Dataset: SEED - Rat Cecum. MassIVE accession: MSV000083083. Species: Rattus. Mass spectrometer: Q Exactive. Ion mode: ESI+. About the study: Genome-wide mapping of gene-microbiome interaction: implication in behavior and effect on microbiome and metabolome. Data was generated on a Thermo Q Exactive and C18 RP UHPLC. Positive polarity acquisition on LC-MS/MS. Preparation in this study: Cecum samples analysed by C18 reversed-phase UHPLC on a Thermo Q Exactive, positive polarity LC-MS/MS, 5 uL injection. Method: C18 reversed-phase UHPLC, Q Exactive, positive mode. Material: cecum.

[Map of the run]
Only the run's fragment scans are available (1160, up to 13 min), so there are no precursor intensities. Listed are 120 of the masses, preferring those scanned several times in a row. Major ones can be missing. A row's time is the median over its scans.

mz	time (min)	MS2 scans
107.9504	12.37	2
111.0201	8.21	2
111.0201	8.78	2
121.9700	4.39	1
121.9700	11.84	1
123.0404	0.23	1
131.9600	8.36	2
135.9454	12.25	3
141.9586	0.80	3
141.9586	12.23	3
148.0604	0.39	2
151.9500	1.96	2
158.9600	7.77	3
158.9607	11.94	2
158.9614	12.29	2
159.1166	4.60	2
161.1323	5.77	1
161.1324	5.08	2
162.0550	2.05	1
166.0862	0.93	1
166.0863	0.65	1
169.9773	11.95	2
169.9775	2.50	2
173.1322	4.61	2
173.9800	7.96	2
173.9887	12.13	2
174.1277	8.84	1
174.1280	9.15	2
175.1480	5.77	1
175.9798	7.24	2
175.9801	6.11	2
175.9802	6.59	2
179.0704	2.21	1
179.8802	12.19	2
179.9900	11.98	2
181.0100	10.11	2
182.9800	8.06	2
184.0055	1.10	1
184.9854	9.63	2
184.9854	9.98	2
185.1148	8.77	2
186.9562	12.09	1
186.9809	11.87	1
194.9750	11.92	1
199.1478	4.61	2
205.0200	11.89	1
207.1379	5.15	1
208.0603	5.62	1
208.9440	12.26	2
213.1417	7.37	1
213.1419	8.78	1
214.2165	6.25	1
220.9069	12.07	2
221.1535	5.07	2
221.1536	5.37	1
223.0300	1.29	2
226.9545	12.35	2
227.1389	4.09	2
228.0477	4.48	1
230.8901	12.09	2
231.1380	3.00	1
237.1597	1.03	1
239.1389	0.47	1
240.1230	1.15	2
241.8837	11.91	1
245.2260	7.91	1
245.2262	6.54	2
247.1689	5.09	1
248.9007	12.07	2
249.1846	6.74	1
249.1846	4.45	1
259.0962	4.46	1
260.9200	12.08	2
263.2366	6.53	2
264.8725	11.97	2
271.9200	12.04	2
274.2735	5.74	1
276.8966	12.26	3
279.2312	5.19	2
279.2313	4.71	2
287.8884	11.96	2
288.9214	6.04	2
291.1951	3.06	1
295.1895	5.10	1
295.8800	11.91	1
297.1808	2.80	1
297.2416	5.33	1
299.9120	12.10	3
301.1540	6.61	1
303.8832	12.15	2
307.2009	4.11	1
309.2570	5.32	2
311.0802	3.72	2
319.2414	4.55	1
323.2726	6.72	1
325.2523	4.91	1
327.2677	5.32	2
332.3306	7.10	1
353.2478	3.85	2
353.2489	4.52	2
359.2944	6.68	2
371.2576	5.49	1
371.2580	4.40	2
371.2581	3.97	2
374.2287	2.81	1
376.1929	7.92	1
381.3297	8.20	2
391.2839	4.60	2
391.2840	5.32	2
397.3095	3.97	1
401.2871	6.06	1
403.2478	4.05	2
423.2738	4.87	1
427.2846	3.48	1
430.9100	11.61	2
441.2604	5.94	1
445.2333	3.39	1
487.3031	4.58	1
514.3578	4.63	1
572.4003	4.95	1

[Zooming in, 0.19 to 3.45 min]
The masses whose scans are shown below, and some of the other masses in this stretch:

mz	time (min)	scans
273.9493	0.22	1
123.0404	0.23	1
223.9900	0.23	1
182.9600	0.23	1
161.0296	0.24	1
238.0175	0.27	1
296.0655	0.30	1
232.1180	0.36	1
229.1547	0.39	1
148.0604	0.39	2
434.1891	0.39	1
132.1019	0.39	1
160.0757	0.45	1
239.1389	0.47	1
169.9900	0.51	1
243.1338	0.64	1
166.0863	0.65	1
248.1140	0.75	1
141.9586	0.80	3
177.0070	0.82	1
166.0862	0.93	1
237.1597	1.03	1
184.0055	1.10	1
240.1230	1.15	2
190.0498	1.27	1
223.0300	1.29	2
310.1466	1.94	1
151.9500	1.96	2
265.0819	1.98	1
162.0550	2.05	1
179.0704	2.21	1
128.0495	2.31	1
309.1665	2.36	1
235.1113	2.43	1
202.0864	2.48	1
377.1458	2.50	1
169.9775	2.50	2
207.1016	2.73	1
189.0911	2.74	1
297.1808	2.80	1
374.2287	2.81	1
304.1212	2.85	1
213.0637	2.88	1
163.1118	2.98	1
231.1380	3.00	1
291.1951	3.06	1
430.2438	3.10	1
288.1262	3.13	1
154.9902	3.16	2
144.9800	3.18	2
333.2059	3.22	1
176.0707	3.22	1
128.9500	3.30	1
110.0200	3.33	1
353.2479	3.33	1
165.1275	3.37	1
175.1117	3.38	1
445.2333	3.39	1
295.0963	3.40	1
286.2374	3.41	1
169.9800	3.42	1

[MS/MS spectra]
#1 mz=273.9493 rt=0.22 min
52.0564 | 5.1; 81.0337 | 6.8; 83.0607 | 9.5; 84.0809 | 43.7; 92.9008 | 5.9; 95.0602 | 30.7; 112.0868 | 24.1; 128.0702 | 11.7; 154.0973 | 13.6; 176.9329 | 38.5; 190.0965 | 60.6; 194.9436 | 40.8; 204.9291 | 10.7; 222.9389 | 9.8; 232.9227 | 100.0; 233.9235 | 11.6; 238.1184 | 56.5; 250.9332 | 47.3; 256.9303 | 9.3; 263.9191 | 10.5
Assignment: No annotation.

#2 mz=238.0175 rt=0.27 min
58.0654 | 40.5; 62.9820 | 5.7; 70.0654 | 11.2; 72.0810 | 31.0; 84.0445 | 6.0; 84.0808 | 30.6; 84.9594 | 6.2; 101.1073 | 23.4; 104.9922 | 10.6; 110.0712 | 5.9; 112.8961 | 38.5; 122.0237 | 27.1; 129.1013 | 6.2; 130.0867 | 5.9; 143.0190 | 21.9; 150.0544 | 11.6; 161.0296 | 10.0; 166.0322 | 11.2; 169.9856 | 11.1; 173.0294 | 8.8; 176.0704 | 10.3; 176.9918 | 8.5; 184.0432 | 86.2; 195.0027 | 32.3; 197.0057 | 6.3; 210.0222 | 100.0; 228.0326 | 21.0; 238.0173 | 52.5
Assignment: Losses from the precursor: CO to 210.0222. By mass alone: 84.0445 C4H6NO+.

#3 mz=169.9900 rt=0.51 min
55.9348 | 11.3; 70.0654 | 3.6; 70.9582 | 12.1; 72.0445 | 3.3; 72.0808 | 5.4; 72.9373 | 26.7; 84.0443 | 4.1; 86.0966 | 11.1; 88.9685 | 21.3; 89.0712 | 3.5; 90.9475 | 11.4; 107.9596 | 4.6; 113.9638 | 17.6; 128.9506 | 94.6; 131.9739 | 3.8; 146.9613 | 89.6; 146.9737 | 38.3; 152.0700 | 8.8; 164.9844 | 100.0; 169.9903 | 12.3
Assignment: No annotation.

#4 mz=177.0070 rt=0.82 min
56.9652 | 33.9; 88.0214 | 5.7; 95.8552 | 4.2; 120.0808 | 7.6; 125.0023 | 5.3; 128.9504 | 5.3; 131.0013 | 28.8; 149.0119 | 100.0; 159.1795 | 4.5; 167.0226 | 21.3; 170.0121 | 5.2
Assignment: Probably not a sample metabolite as such: calcium adduct ion, CaC4H9O5+. (p = 0.97)

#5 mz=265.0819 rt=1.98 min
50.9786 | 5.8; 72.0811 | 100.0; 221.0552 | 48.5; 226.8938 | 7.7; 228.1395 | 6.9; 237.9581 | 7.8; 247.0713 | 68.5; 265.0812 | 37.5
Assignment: Ion formula probably C12H13N2O5+. (p = 0.64).
Peak formulas, by exact mass: 221.0552: C10H9N2O4+ loss of C2H4O | 247.0713: C12H11N2O4+ loss of H2O | 265.0812: C12H13N2O5+ precursor

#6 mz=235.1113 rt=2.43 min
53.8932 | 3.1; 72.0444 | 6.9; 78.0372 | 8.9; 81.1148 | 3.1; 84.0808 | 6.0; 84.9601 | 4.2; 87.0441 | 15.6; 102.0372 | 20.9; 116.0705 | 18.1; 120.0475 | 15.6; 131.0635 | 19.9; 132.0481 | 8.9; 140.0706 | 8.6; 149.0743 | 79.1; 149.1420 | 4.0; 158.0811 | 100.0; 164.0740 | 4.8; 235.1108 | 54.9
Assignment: Likely formula C9H18N2O3S ([M+H]+, ion C9H19N2O3S+). (p = 0.93).
Peak formulas, by exact mass: 72.0444: C3H6NO+ loss of C6H13NO2S | 78.0372: C2H8NS+ loss of C7H11NO3 | 84.0808: C5H10N+ loss of C4H9NO3S | 87.0441: C4H7O2+ loss of C5H12N2OS | 102.0372: C4H8NS+ loss of C5H11NO3 | 116.0705: C5H10NO2+ loss of C4H9NOS | 120.0475: C4H10NOS+ loss of C5H9NO2 | 131.0635: C5H11N2S+ loss of C4H8O3 | 132.0481: C5H10NOS+ loss of C4H9NO2 | 140.0706: C7H10NO2+ | 149.0743: C5H13N2OS+ loss of C4H6O2 | 158.0811: C7H12NO3+ loss of C2H7NS | 164.0740: C6H14NO2S+ loss of C3H5NO | 235.1108: C9H19N2O3S+ precursor
Ranked candidates for C9H18N2O3S [M+H]+: CC(O)CC(=O)NCCC(=O)NCCS (in silico): 13% | something else: 87%

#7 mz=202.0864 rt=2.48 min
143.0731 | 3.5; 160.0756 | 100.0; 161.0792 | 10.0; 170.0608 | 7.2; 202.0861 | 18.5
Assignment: Ion formula C12H12NO2+; adduct and structure open. (p = 1.00).
Peak formulas, by exact mass: 160.0756: C10H10NO+ loss of C2H2O | 170.0608: C11H8NO+ loss of CH4O | 202.0861: C12H12NO2+ precursor

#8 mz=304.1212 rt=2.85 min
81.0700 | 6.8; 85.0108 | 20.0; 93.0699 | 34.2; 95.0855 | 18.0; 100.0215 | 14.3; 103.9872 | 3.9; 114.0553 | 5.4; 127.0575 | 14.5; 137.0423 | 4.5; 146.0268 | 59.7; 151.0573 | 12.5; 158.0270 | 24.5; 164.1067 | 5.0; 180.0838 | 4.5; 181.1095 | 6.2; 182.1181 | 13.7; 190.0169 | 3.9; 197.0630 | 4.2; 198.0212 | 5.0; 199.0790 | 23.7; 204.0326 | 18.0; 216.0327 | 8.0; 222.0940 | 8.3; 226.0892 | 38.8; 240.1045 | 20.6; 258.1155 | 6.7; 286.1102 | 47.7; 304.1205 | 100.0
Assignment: Ion formula C13H22NO5S+; adduct and structure open. (p = 0.98). Likely class: Carboxylic acids and derivatives.
Peak formulas, by exact mass: 81.0700: C6H9+ | 85.0108: C4H5S+ | 93.0699: C7H9+ | 95.0855: C7H11+ | 100.0215: C4H6NS+ | 114.0553: C5H8NO2+ loss of C8H14O3S | 127.0575: C7H11S+ loss of C6H11NO5 | 137.0423: C8H9S+ loss of C5H13NO5 | 146.0268: C5H8NO2S+ loss of C8H14O3 | 151.0573: C9H11S+ loss of C4H11NO5 | 158.0270: C6H8NO2S+ loss of C7H14O3 | 164.1067: C10H14NO+ loss of C3H8O4S | 180.0838: C10H14NS+ loss of C3H8O5 | 181.1095: C10H15NO2+• | 182.1181: C10H16NO2+ loss of C3H6O3S | 190.0169: C6H8NO4S+ loss of C7H14O | 197.0630: C10H13O2S+ loss of C3H9NO3 | 199.0790: C10H15O2S+ loss of C3H7NO3 | 204.0326: C7H10NO4S+ loss of C6H12O | 216.0327: C8H10NO4S+ loss of C5H12O | 222.0940: C12H16NOS+ | 226.0892: C11H16NO2S+ loss of C2H6O3 | 240.1045: C12H18NO2S+ loss of CH2O2 + H2O | 258.1155: C12H20NO3S+ loss of CH2O2 | 286.1102: C13H20NO4S+ loss of H2O | 304.1205: C13H22NO5S+ precursor

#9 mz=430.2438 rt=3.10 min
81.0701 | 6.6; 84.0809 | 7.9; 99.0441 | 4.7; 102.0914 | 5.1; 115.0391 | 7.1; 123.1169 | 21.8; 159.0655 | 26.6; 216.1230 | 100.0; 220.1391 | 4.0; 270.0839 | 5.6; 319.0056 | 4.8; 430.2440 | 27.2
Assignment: Likely COC(=O)CCC(=O)OCCN1C(C)(C)CC(OC(=O)CCC(=O)OC)CC1(C)C (C21H35NO8, [M+H]+). (p = 0.77).
Peak formulas, by exact mass: 81.0701: C6H9+ | 84.0809: C5H10N+ tetrahydropyridinium (piperidine type) | 99.0441: C5H7O2+ | 102.0914: C5H12NO+ | 115.0391: C5H7O3+ (piece *C(=O)CCC(=O)OC) | 123.1169: C9H15+ | 159.0655: C7H11O4+ (piece *CCOC(=O)CCC(=O)OC) | 216.1230: C10H18NO4+ | 430.2440: C21H36NO8+ precursor
Ranked candidates for C21H35NO8 [M+H]+: COC(=O)CCC(=O)OCCN1C(C)(C)CC(OC(=O)CCC(=O)OC)CC1(C)C: 77% | something else: 23%

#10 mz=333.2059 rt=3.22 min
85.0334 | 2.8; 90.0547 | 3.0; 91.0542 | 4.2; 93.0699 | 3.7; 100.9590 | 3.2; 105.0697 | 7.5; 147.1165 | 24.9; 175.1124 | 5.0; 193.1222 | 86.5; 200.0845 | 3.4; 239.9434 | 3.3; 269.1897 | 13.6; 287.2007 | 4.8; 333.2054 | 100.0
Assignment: Tentatively Marrubiin, CC1CC2OC(=O)C3(C)CCCC(C)(C23)C1(O)CCc1ccoc1 or a related isomer (C20H28O4, [M+H]+). (p = 0.53).
Peak formulas, by exact mass: 91.0542: C7H7+ | 93.0699: C7H9+ | 105.0697: C8H9+ | 147.1165: C11H15+ loss of C9H14O4 | 175.1124: C12H15O+ loss of C8H14O3 | 193.1222: C12H17O2+ loss of C8H12O2 | 269.1897: C19H25O+ loss of CH2O2 + H2O | 287.2007: C19H27O2+ loss of CH2O2 | 333.2054: C20H29O4+ precursor
Ranked candidates for C20H28O4 [M+H]+: Marrubiin, CC1CC2OC(=O)C3(C)CCCC(C)(C23)C1(O)CCc1ccoc1: 48% | CC1CCC2C3(C)CCCC2(OC3=O)C1(C)CCC1=CC(=O)OC1: 23% | CC(=CC1CC(C)=CC(=O)O1)CCCC(C)C1=CC(=O)C(C)(C)O1: 4% | something else: 25%

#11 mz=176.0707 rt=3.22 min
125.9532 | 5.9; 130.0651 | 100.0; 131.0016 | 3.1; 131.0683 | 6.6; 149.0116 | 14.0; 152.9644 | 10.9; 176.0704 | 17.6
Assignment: Likely formula C10H9NO2 ([M+H]+, ion C10H10NO2+). A better scan would help confirm this. (p = 0.80).
Peak formulas, by exact mass: 130.0651: C9H8N+ loss of CH2O2 | 176.0704: C10H10NO2+ precursor
Ranked candidates for C10H9NO2 [M+H]+: Indole-3-acetic acid, O=C(O)Cc1c[nH]c2ccccc12: 22% | something else: 78%

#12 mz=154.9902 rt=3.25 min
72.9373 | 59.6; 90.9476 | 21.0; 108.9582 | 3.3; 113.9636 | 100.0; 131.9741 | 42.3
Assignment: Reads as inorganic or metal-containing ion. (p = 0.80)

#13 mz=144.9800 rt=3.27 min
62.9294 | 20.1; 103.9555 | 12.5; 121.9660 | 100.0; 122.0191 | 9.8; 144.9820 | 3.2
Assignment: Reads as inorganic or metal-containing ion. A better scan would help confirm this. (p = 0.78)

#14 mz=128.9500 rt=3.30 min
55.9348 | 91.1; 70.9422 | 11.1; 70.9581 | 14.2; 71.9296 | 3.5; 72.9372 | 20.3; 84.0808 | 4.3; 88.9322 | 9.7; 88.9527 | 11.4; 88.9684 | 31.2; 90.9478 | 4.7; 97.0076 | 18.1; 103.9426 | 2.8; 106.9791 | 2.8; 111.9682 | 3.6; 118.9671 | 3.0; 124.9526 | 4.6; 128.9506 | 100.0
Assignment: Reads as inorganic or metal-containing ion. (p = 0.80)

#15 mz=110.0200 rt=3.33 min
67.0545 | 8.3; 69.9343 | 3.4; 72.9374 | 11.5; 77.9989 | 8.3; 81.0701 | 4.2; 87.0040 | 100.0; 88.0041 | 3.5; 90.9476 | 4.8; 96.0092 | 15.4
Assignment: Reads as inorganic or metal-containing ion. A better scan would help confirm this. (p = 0.90)

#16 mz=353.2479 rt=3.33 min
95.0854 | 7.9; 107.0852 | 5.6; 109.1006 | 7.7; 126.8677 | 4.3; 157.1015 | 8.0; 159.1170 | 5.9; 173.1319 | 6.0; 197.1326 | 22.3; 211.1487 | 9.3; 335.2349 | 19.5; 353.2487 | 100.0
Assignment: Ion formula probably C24H33O2+. (p = 0.80).
Peak formulas, by exact mass: 95.0854: C7H11+ | 107.0852: C8H11+ | 109.1006: C8H13+ | 157.1015: C12H13+ loss of C12H20O2 | 159.1170: C12H15+ loss of C12H18O2 | 173.1319: C13H17+ loss of C11H16O2 | 197.1326: C15H17+ loss of C9H16O2 | 211.1487: C16H19+ loss of C8H14O2 | 353.2487: C24H33O2+ precursor
Ranked candidates: CC(C=CC(=O)O)C1CCC2C3C=CC4=CC=CCC4(C)C3CCC12C as [M+H]+: 6% | CC(CCC(=O)O)C1CCC2C3C(O)C=C4CC(O)C=CC4(C)C3CCC12C as [M+H-2H2O]+ (in silico): 5% | 3-Oxo-5beta-chola-8(14),11-dien-24-oic Acid, CC(CCC(=O)O)C1CCC2=C3CCC4CC(=O)CCC4(C)C3C=CC21C as [M+H-H2O]+: 3% | something else: 86%

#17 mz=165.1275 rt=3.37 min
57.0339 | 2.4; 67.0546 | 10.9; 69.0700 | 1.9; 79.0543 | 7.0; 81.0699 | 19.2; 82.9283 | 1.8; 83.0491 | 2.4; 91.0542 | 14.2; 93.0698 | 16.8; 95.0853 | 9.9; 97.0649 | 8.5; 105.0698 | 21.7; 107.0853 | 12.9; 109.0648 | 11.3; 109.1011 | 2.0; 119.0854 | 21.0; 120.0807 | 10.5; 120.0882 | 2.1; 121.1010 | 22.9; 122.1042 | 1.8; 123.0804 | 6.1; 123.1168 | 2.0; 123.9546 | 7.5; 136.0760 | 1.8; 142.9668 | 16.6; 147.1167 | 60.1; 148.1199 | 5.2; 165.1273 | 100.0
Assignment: Precursor ion composition C11H17O+; no structure assigned.
Peak formulas, by exact mass: 57.0339: C3H5O+ loss of C8H12 | 67.0546: C5H7+ loss of C6H10O | 79.0543: C6H7+ loss of C5H10O | 81.0699: C6H9+ loss of C5H8O | 91.0542: C7H7+ loss of C4H10O | 93.0698: C7H9+ loss of C4H8O | 95.0853: C7H11+ loss of C4H6O | 97.0649: C6H9O+ loss of C5H8 | 105.0698: C8H9+ loss of C3H8O | 107.0853: C8H11+ loss of C3H6O | 109.0648: C7H9O+ loss of C4H8 | 119.0854: C9H11+ loss of C2H6O | 121.1010: C9H13+ loss of C2H4O | 123.0804: C8H11O+ loss of C3H6 | 147.1167: C11H15+ loss of H2O | 165.1273: C11H17O+ precursor

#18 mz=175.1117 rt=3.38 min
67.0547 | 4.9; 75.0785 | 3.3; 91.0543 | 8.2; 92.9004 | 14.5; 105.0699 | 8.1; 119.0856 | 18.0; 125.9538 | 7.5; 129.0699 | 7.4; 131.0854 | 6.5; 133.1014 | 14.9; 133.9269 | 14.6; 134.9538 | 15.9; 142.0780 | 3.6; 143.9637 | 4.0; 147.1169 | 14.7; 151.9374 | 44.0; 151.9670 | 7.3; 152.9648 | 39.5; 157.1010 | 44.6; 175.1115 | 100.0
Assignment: Ion formula probably C12H15O+.

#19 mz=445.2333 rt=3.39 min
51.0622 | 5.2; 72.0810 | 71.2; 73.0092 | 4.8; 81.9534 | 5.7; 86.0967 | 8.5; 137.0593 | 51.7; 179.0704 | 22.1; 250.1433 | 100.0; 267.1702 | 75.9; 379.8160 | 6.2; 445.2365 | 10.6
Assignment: [M+H]+ of C24H32N2O6; best candidate, uncertain: JBIR-94, COc1cc(CCC(=O)NCCCCNC(=O)CCc2ccc(O)c(OC)c2)ccc1O. (p = 0.69). Likely class: Phenols.
Peak formulas, by exact mass: 72.0810: C4H10N+ | 86.0967: C5H12N+ | 137.0593: C8H9O2+ | 179.0704: C10H11O3+ | 250.1433: C14H20NO3+ loss of C10H13NO3 | 267.1702: C14H23N2O3+ loss of C10H10O3 | 445.2365: C24H33N2O6+ precursor
Ranked candidates for C24H32N2O6 [M+H]+: JBIR-94, COc1cc(CCC(=O)NCCCCNC(=O)CCc2ccc(O)c(OC)c2)ccc1O: 69% | something else: 31%

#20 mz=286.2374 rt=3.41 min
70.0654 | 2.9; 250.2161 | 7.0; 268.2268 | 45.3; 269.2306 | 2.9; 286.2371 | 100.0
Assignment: Likely formula C16H31NO3 ([M+H]+, ion C16H32NO3+). (p = 0.96).
Peak formulas, by exact mass: 70.0654: C4H8N+ | 250.2161: C16H28NO+ loss of 2 H2O | 268.2268: C16H30NO2+ loss of H2O | 286.2371: C16H32NO3+ precursor
Ranked candidates for C16H31NO3 [M+H]+: CC1NC(CCCCCCCCCC(=O)O)CCC1O (in silico): 14% | something else: 86%

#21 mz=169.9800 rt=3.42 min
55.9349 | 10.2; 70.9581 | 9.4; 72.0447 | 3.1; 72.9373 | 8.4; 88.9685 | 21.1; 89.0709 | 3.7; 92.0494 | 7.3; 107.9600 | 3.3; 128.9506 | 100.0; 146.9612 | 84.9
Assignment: Reads as inorganic or metal-containing ion. (p = 0.80)

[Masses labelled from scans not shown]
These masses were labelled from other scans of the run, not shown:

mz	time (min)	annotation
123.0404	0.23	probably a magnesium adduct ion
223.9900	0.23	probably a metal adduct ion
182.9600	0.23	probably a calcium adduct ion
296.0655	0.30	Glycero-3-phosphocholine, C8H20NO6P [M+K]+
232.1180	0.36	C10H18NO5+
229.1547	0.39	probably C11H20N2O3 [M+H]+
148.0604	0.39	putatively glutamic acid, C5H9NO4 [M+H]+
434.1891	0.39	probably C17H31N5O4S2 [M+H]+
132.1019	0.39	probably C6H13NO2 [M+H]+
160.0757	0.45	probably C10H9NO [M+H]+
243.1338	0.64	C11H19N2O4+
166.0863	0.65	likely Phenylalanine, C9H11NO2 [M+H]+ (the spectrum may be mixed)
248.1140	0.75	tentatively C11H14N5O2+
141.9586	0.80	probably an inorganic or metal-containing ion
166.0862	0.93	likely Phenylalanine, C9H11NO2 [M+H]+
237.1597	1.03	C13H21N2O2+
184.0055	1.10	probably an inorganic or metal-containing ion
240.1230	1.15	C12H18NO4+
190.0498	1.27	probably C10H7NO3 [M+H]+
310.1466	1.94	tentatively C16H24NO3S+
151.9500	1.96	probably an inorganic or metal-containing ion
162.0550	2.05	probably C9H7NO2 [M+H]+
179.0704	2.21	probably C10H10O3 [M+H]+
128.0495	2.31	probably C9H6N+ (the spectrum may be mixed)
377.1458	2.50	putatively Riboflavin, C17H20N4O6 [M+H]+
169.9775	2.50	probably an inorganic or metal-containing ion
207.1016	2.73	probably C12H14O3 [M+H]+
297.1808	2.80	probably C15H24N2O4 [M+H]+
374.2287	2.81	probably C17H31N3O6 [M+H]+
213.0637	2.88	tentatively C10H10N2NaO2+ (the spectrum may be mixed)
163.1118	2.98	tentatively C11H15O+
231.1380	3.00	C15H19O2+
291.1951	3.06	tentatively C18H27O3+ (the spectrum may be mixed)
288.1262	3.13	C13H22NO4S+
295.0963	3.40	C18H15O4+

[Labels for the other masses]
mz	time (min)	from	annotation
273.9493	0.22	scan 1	not assigned
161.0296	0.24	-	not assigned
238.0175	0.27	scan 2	not assigned
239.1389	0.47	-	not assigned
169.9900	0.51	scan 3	not assigned
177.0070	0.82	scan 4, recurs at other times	probably a calcium adduct ion (perhaps background, or a peak's tail)
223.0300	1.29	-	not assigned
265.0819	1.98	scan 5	tentatively C12H13N2O5+
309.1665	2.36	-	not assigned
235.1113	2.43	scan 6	probably C9H18N2O3S [M+H]+
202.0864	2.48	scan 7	C12H12NO2+
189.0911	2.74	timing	probably [M+H-H2O]+ of the molecule that gives 207.1016 (C12H14O3)
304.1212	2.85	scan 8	C13H22NO5S+
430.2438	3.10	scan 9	likely COC(=O)CCC(=O)OCCN1C(C)(C)CC(OC(=O)CCC(=O)OC)CC1(C)C, C21H35NO8 [M+H]+, usually a lab contaminant
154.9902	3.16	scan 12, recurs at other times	probably an inorganic or metal-containing ion (perhaps background, or a peak's tail)
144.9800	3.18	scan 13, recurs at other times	probably an inorganic or metal-containing ion (perhaps background, or a peak's tail)
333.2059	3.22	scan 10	tentatively Marrubiin or an isomer, C20H28O4 [M+H]+
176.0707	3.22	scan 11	probably C10H9NO2 [M+H]+
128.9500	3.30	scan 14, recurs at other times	probably an inorganic or metal-containing ion (perhaps background, or a peak's tail)
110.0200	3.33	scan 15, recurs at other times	probably an inorganic or metal-containing ion (perhaps background, or a peak's tail)
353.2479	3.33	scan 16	tentatively C24H33O2+
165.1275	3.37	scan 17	C11H17O+
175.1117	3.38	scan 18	tentatively C12H15O+
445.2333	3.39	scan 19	tentatively JBIR-94, C24H32N2O6 [M+H]+
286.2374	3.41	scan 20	probably C16H31NO3 [M+H]+
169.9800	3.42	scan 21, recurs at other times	probably an inorganic or metal-containing ion (perhaps background, or a peak's tail)

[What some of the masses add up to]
- At 2.73 min, 2 masses probably come from one molecule, C12H14O3: 207.1016 [M+H]+ and 189.0911 [M+H-H2O]+.